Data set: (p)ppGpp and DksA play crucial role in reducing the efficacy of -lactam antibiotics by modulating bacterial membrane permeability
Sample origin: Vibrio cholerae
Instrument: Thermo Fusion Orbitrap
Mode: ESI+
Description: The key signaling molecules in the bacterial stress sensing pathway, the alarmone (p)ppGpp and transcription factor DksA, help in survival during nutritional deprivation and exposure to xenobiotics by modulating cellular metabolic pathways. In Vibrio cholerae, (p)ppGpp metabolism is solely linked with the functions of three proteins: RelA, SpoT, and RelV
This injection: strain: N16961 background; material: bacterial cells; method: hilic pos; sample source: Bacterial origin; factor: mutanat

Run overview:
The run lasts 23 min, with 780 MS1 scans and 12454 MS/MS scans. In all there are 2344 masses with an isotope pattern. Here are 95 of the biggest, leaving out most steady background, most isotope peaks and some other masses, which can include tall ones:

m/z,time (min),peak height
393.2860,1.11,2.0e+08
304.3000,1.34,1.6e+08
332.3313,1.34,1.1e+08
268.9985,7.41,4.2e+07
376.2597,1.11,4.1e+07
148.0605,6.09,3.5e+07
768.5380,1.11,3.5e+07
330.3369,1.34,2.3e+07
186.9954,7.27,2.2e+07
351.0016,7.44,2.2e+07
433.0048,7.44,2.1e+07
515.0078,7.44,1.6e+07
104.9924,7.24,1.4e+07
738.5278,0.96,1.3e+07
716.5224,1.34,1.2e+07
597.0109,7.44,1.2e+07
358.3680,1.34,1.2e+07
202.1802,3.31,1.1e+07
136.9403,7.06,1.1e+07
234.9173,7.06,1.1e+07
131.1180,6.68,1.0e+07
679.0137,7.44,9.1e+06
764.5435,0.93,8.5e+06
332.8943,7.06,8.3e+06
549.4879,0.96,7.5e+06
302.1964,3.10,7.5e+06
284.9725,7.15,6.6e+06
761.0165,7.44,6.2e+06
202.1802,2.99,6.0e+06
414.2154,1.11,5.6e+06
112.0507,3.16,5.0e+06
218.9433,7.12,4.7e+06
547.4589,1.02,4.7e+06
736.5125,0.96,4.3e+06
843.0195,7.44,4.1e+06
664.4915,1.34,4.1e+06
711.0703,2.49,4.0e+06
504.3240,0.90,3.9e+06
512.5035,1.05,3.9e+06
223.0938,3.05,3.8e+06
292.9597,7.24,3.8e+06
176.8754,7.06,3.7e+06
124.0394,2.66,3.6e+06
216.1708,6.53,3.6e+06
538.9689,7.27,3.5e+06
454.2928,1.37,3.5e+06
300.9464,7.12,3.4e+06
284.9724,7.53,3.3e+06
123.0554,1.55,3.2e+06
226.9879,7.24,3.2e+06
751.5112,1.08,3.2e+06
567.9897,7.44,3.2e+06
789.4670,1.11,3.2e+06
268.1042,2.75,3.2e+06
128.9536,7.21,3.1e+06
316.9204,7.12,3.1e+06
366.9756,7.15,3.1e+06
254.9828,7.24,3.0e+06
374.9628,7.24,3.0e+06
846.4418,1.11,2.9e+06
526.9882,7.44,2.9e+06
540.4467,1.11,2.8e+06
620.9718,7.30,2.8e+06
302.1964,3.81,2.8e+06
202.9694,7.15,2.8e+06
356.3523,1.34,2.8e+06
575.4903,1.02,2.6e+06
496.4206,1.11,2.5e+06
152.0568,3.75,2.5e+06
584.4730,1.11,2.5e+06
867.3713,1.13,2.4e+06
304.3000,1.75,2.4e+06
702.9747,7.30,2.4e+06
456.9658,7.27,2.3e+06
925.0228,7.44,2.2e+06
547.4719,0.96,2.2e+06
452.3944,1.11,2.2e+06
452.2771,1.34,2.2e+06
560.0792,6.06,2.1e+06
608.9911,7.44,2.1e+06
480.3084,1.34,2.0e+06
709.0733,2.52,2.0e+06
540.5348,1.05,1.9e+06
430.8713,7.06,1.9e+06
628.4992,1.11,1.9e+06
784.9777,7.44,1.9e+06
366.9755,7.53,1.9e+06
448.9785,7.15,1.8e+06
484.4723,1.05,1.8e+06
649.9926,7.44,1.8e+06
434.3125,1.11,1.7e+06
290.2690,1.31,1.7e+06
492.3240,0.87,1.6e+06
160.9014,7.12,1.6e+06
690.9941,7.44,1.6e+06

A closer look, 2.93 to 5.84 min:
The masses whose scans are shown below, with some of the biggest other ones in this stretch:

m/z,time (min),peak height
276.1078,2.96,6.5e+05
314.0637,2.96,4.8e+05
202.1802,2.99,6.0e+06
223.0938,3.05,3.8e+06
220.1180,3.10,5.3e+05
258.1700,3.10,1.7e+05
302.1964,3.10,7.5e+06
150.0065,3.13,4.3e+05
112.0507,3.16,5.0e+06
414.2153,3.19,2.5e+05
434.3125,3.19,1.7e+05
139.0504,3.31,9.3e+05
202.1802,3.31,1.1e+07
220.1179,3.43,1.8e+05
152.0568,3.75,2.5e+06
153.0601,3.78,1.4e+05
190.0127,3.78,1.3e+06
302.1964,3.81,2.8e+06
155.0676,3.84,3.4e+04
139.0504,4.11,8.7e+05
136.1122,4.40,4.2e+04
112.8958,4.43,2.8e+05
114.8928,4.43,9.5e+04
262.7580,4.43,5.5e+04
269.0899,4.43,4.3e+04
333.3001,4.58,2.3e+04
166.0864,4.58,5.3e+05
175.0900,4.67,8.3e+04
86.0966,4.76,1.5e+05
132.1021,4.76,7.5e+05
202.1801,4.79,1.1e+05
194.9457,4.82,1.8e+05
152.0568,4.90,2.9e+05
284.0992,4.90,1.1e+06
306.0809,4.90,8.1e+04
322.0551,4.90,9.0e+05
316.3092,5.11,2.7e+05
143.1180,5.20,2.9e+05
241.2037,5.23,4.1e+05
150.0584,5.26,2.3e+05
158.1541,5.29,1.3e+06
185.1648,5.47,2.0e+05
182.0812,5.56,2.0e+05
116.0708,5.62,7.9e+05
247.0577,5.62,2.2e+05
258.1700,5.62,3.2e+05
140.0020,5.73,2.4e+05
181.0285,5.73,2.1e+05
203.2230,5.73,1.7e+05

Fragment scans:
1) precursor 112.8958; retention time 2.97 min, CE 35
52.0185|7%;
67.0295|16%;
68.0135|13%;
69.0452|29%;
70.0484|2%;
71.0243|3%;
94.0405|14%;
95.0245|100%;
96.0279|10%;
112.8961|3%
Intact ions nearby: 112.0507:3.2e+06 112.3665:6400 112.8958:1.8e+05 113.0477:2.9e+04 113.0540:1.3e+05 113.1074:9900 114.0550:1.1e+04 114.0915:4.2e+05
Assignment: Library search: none. No formula scored well.

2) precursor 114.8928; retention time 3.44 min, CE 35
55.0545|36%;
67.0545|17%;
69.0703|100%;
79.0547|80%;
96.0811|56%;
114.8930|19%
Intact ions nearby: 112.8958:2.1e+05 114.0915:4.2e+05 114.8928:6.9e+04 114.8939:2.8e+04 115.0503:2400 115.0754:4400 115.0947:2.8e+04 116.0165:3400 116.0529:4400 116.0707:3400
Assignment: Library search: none. No formula scored well. The spectrum may be mixed.

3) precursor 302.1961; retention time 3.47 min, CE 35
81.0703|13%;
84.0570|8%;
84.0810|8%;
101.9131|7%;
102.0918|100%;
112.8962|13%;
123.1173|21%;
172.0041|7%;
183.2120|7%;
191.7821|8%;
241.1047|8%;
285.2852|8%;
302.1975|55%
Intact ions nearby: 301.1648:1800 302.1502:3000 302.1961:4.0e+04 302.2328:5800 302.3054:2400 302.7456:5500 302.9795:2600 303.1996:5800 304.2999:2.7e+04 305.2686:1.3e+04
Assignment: Tentatively CC1(C)CC(OC(=O)CCC(=O)O)CC(C)(C)N1CCO (C15H27NO5, [M+H]+). Estimated probability 0.61.
Annotated peaks:
- 302.1975: C15H28NO5+ precursor
- 183.2120: C13H27+
- 123.1173: C9H15+
- 102.0918: C5H12NO+
- 84.0810: C5H10N+
- 81.0703: C6H9+
Ranked candidates for C15H27NO5 [M+H]+:
- CC1(C)CC(OC(=O)CCC(=O)O)CC(C)(C)N1CCO 0.61
- CC1(C)CC(O)CC(C)(C)N1CCOC(=O)CCC(=O)O 0.05
- CCON1C(C)(C)CC(OC(=O)CCC(=O)O)CC1(C)C 0.04
- CC(O)N1C(C)(C)CC(OC(=O)CCC(=O)O)CC1(C)C 0.03
- none of these 0.27

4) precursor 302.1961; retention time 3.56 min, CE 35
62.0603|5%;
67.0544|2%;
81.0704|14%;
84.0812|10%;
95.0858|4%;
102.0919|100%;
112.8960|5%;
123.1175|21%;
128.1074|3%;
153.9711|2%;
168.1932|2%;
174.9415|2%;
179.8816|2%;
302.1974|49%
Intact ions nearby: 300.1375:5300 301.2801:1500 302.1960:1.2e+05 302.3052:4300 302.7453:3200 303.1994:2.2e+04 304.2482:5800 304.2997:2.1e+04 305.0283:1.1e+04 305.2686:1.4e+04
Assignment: Tentatively CC1(C)CC(OC(=O)CCC(=O)O)CC(C)(C)N1CCO (C15H27NO5, [M+H]+). Estimated probability 0.64.
Annotated peaks:
- 302.1974: C15H28NO5+ precursor
- 123.1175: C9H15+
- 102.0919: C5H12NO+
- 84.0812: C5H10N+
- 81.0704: C6H9+
- 62.0603: C2H8NO+
Ranked candidates for C15H27NO5 [M+H]+:
- CC1(C)CC(OC(=O)CCC(=O)O)CC(C)(C)N1CCO 0.64
- CC1(C)CC(O)CC(C)(C)N1CCOC(=O)CCC(=O)O 0.05
- CCON1C(C)(C)CC(OC(=O)CCC(=O)O)CC1(C)C 0.04
- CC(O)N1C(C)(C)CC(OC(=O)CCC(=O)O)CC1(C)C 0.03
- none of these 0.24

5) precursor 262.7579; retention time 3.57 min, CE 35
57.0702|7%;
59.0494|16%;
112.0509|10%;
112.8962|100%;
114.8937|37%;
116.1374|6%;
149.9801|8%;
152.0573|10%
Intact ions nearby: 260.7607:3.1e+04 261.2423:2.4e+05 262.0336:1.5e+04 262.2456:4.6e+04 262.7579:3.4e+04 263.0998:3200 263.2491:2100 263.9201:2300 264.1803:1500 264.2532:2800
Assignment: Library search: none. No formula scored well. The spectrum may be mixed.

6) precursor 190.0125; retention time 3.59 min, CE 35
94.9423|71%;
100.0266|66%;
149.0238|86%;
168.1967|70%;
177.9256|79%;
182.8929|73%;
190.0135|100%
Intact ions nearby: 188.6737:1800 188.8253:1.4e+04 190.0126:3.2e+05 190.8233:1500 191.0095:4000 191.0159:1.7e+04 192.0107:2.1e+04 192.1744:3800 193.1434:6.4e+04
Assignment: Composition C5H5KN5O+; not identified further. This ion alone may not settle the call. Some main peaks are unassigned, so the spectrum may be mixed.

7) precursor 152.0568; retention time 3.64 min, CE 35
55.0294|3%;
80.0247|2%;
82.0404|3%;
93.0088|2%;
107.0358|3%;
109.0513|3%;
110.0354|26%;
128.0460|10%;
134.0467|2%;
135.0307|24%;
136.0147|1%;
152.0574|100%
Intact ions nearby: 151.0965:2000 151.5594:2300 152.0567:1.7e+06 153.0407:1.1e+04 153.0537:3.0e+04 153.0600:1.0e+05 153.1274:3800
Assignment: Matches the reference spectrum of guanine. Formula C5H5N5O, ion [M+H]+, structure Nc1nc2nc[nH]c2c(=O)[nH]1. Compound class: Imidazopyrimidines.
Annotated peaks:
- 152.0574: C5H6N5O+ precursor
- 135.0307: C5H3N4O+
- 134.0467: C5H4N5+
- 110.0354: C4H4N3O+
- 109.0513: C4H5N4+

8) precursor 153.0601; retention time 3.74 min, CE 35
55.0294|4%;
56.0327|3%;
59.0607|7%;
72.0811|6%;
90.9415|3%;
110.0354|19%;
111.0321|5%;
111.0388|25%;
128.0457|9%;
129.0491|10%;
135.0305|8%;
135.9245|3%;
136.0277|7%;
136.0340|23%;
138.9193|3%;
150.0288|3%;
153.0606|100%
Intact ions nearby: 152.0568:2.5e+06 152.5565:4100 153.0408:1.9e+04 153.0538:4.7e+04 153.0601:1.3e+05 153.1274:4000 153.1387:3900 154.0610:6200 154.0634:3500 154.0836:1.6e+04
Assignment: Composition C5H6N5O+; not identified further. What was isolated is the M+1 isotope of that ion.

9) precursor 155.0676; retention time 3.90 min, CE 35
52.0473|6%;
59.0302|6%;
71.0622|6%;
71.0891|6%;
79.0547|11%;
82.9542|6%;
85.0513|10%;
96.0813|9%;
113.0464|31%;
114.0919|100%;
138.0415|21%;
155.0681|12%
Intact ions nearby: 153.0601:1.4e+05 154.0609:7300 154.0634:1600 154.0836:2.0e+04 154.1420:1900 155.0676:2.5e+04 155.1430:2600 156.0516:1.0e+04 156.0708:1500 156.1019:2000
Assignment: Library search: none. No formula scored well. Losses from the precursor: NH3 to 138.0415.

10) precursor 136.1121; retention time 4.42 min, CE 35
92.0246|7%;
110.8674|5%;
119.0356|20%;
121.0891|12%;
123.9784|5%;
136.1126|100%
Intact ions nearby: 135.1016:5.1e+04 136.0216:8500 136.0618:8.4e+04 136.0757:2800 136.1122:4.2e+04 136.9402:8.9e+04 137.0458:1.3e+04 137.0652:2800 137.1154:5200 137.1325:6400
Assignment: Composition C9H14N+; not identified further. The spectrum may be mixed.

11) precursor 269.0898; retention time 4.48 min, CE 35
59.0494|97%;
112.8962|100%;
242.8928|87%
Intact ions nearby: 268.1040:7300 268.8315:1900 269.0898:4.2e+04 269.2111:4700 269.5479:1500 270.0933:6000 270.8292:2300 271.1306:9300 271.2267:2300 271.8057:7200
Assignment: Composition C10H13N4O5+; not identified further. This scan alone may not settle the call.

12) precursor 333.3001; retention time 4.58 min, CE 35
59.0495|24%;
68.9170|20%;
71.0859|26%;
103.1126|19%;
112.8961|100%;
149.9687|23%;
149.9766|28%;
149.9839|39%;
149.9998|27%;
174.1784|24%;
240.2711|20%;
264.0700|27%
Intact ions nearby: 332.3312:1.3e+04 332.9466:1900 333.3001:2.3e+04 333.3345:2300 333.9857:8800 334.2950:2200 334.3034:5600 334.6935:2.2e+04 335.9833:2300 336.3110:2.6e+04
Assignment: Composition C19H41O4+; not identified further. This scan alone may not settle the call. Some main peaks are unassigned, so the spectrum may be mixed.

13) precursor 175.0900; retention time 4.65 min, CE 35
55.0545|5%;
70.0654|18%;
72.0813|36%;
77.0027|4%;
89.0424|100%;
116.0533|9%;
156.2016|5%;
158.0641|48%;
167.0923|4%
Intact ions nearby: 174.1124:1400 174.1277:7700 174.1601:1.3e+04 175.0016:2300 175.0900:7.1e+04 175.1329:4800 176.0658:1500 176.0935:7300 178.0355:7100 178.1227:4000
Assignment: Best ion formula, uncertain: C7H15N2OS+. Estimated probability 0.74.
Annotated peaks:
- 158.0641: C7H12NOS+
- 116.0533: C5H10NS+
- 89.0424: C4H9S+
- 72.0813: C4H10N+
- 70.0654: C4H8N+
- 55.0545: C4H7+

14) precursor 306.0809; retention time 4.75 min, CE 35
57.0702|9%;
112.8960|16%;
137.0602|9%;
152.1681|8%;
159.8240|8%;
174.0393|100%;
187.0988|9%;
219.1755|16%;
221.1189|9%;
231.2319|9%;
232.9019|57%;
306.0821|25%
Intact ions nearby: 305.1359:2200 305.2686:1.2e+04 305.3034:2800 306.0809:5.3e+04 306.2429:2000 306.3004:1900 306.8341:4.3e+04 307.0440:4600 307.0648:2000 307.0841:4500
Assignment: Likely formula C10H13N5O5 ([M+Na]+, ion C10H13N5NaO5+). Estimated probability 0.93.
Annotated peaks:
- 306.0821: C10H13N5NaO5+ precursor
- 174.0393: C5H5N5NaO+
- 57.0702: C4H9+
Ranked candidates for C10H13N5O5 [M+Na]+:
- Guanosine, Nc1nc2c(ncn2C2OC(CO)C(O)C2O)c(=O)[nH]1 0.25
- 9-pentofuranosyl-9H-purin-6-amine 1-oxide, N=c1c2ncn(C3OC(CO)C(O)C3O)c2ncn1O 0.04
- Crotonoside, Nc1nc(O)nc2c1ncn2C1OC(CO)C(O)C1O 0.03
- none of these 0.68

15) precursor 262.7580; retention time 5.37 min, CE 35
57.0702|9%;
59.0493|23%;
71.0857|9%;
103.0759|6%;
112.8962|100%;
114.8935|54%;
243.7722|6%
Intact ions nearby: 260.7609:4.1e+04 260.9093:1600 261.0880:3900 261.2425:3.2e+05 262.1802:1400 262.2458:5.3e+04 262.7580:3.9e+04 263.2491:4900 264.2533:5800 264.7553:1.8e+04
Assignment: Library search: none. No formula scored well. The spectrum may be mixed.

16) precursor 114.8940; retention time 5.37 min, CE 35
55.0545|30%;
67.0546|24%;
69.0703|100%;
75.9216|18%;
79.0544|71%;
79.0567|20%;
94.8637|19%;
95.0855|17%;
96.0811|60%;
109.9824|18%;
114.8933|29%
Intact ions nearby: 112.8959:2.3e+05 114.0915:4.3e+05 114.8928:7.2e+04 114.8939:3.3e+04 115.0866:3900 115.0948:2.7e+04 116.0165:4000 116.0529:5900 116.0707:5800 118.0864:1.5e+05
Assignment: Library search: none. No formula scored well. The spectrum may be mixed.

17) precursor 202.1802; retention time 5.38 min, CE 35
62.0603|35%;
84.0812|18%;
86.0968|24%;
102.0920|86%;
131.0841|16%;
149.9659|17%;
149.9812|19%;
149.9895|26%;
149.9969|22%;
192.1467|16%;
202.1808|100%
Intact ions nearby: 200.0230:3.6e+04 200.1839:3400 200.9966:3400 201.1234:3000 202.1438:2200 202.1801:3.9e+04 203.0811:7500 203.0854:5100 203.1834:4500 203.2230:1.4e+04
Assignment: [M+H]+ of C11H23NO2, probably 4-Hydroxy-1-(2-hydroxyethyl)-2,2,6,6-tetramethylpiperidine, CC1(C)CC(O)CC(C)(C)N1CCO. Estimated probability 0.76.
Annotated peaks:
- 202.1808: C11H24NO2+ precursor
- 102.0920: C5H12NO+
- 86.0968: C5H12N+
- 84.0812: C5H10N+ tetrahydropyridinium (piperidine type)
- 62.0603: C2H8NO+
Ranked candidates for C11H23NO2 [M+H]+:
- 4-Hydroxy-1-(2-hydroxyethyl)-2,2,6,6-tetramethylpiperidine, CC1(C)CC(O)CC(C)(C)N1CCO 0.76
- none of these 0.24

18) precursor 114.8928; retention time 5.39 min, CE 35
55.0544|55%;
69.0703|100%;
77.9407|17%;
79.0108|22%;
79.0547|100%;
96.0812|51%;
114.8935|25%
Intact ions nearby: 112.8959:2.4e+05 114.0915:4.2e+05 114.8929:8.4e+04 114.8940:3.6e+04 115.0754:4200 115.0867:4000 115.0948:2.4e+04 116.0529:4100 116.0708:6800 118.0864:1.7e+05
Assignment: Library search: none. No formula scored well.

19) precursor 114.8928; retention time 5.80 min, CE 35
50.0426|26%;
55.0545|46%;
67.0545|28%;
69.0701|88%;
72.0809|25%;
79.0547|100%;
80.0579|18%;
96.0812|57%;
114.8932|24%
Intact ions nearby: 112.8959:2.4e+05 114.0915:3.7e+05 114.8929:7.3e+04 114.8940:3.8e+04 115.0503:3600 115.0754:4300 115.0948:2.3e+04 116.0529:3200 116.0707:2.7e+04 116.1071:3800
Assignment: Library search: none. No formula scored well.

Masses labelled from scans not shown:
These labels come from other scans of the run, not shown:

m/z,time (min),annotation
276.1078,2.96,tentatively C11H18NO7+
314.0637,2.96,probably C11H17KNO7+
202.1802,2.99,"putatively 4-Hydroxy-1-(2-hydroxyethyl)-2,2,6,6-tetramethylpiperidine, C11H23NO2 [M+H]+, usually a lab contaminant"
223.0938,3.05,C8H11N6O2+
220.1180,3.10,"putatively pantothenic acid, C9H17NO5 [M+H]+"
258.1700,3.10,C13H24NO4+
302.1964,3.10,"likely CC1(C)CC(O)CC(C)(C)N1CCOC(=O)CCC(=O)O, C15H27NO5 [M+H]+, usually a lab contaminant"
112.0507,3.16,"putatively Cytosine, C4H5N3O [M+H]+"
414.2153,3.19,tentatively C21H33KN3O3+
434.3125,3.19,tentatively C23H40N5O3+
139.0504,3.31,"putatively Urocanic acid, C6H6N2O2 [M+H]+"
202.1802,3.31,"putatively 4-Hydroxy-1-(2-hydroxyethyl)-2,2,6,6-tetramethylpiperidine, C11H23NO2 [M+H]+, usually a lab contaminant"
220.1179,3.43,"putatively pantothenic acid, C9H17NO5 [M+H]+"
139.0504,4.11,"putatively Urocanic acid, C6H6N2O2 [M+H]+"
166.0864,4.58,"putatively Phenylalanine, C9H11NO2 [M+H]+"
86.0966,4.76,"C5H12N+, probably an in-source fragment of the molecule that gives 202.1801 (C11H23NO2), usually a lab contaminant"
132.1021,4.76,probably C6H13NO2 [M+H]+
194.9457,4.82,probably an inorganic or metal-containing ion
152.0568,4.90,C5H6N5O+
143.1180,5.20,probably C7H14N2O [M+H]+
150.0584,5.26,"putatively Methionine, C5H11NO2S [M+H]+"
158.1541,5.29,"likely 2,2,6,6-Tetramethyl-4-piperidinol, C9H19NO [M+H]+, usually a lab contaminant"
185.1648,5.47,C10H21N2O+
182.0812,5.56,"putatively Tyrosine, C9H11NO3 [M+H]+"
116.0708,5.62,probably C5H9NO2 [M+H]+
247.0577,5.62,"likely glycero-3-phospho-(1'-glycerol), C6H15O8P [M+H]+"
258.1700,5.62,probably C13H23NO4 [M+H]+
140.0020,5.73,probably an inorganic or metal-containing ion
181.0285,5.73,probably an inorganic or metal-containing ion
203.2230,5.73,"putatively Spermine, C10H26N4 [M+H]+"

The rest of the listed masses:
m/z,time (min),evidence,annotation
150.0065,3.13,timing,probably [M+K]+ of the molecule that gives 112.0507 (putatively Cytosine)
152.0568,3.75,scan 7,"putatively guanine, C5H5N5O [M+H]+"
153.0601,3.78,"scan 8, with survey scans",probably an isotope peak of 152.0568
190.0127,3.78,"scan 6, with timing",probably [M+K]+ of the molecule that gives 152.0568 (putatively guanine)
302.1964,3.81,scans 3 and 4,"tentatively CC1(C)CC(OC(=O)CCC(=O)O)CC(C)(C)N1CCO, C15H27NO5 [M+H]+, usually a lab contaminant"
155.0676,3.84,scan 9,not assigned
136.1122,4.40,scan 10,probably C9H14N+ (the spectrum may be mixed)
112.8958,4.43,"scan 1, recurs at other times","not assigned (perhaps background, or a peak's tail)"
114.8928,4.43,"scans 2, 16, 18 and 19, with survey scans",probably an isotope peak of 112.8958
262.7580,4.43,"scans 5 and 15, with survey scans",probably an isotope peak of 260.7609
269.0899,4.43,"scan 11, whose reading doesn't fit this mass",not assigned
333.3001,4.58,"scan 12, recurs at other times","probably C19H41O4+ (the spectrum may be mixed) (perhaps background, or a peak's tail)"
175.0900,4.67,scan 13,tentatively C7H15N2OS+
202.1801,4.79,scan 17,"likely 4-Hydroxy-1-(2-hydroxyethyl)-2,2,6,6-tetramethylpiperidine, C11H23NO2 [M+H]+, usually a lab contaminant"
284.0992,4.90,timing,probably [M+H]+ of the molecule that gives 306.0809 (C10H13N5O5)
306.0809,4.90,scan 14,probably C10H13N5O5 [M+Na]+
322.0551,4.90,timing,probably [M+K]+ of the molecule that gives 306.0809 (C10H13N5O5)
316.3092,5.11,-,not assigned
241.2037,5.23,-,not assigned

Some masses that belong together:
- At 3.16 min, 2 masses probably come from one molecule, putatively Cytosine (C4H5N3O): 112.0507 [M+H]+ and 150.0065 [M+K]+.
- At 3.75 min, 2 masses probably come from one molecule, putatively guanine (C5H5N5O): 152.0568 [M+H]+ and 190.0127 [M+K]+.
- At 4.79 min, 2 masses probably come from one molecule, likely 4-Hydroxy-1-(2-hydroxyethyl)-2,2,6,6-tetramethylpiperidine (C11H23NO2), usually a lab contaminant: 202.1801 [M+H]+ and 86.0966 fragment.
- At 4.90 min, 3 masses probably come from one molecule, C10H13N5O5: 306.0809 [M+Na]+, 284.0992 [M+H]+ and 322.0551 [M+K]+.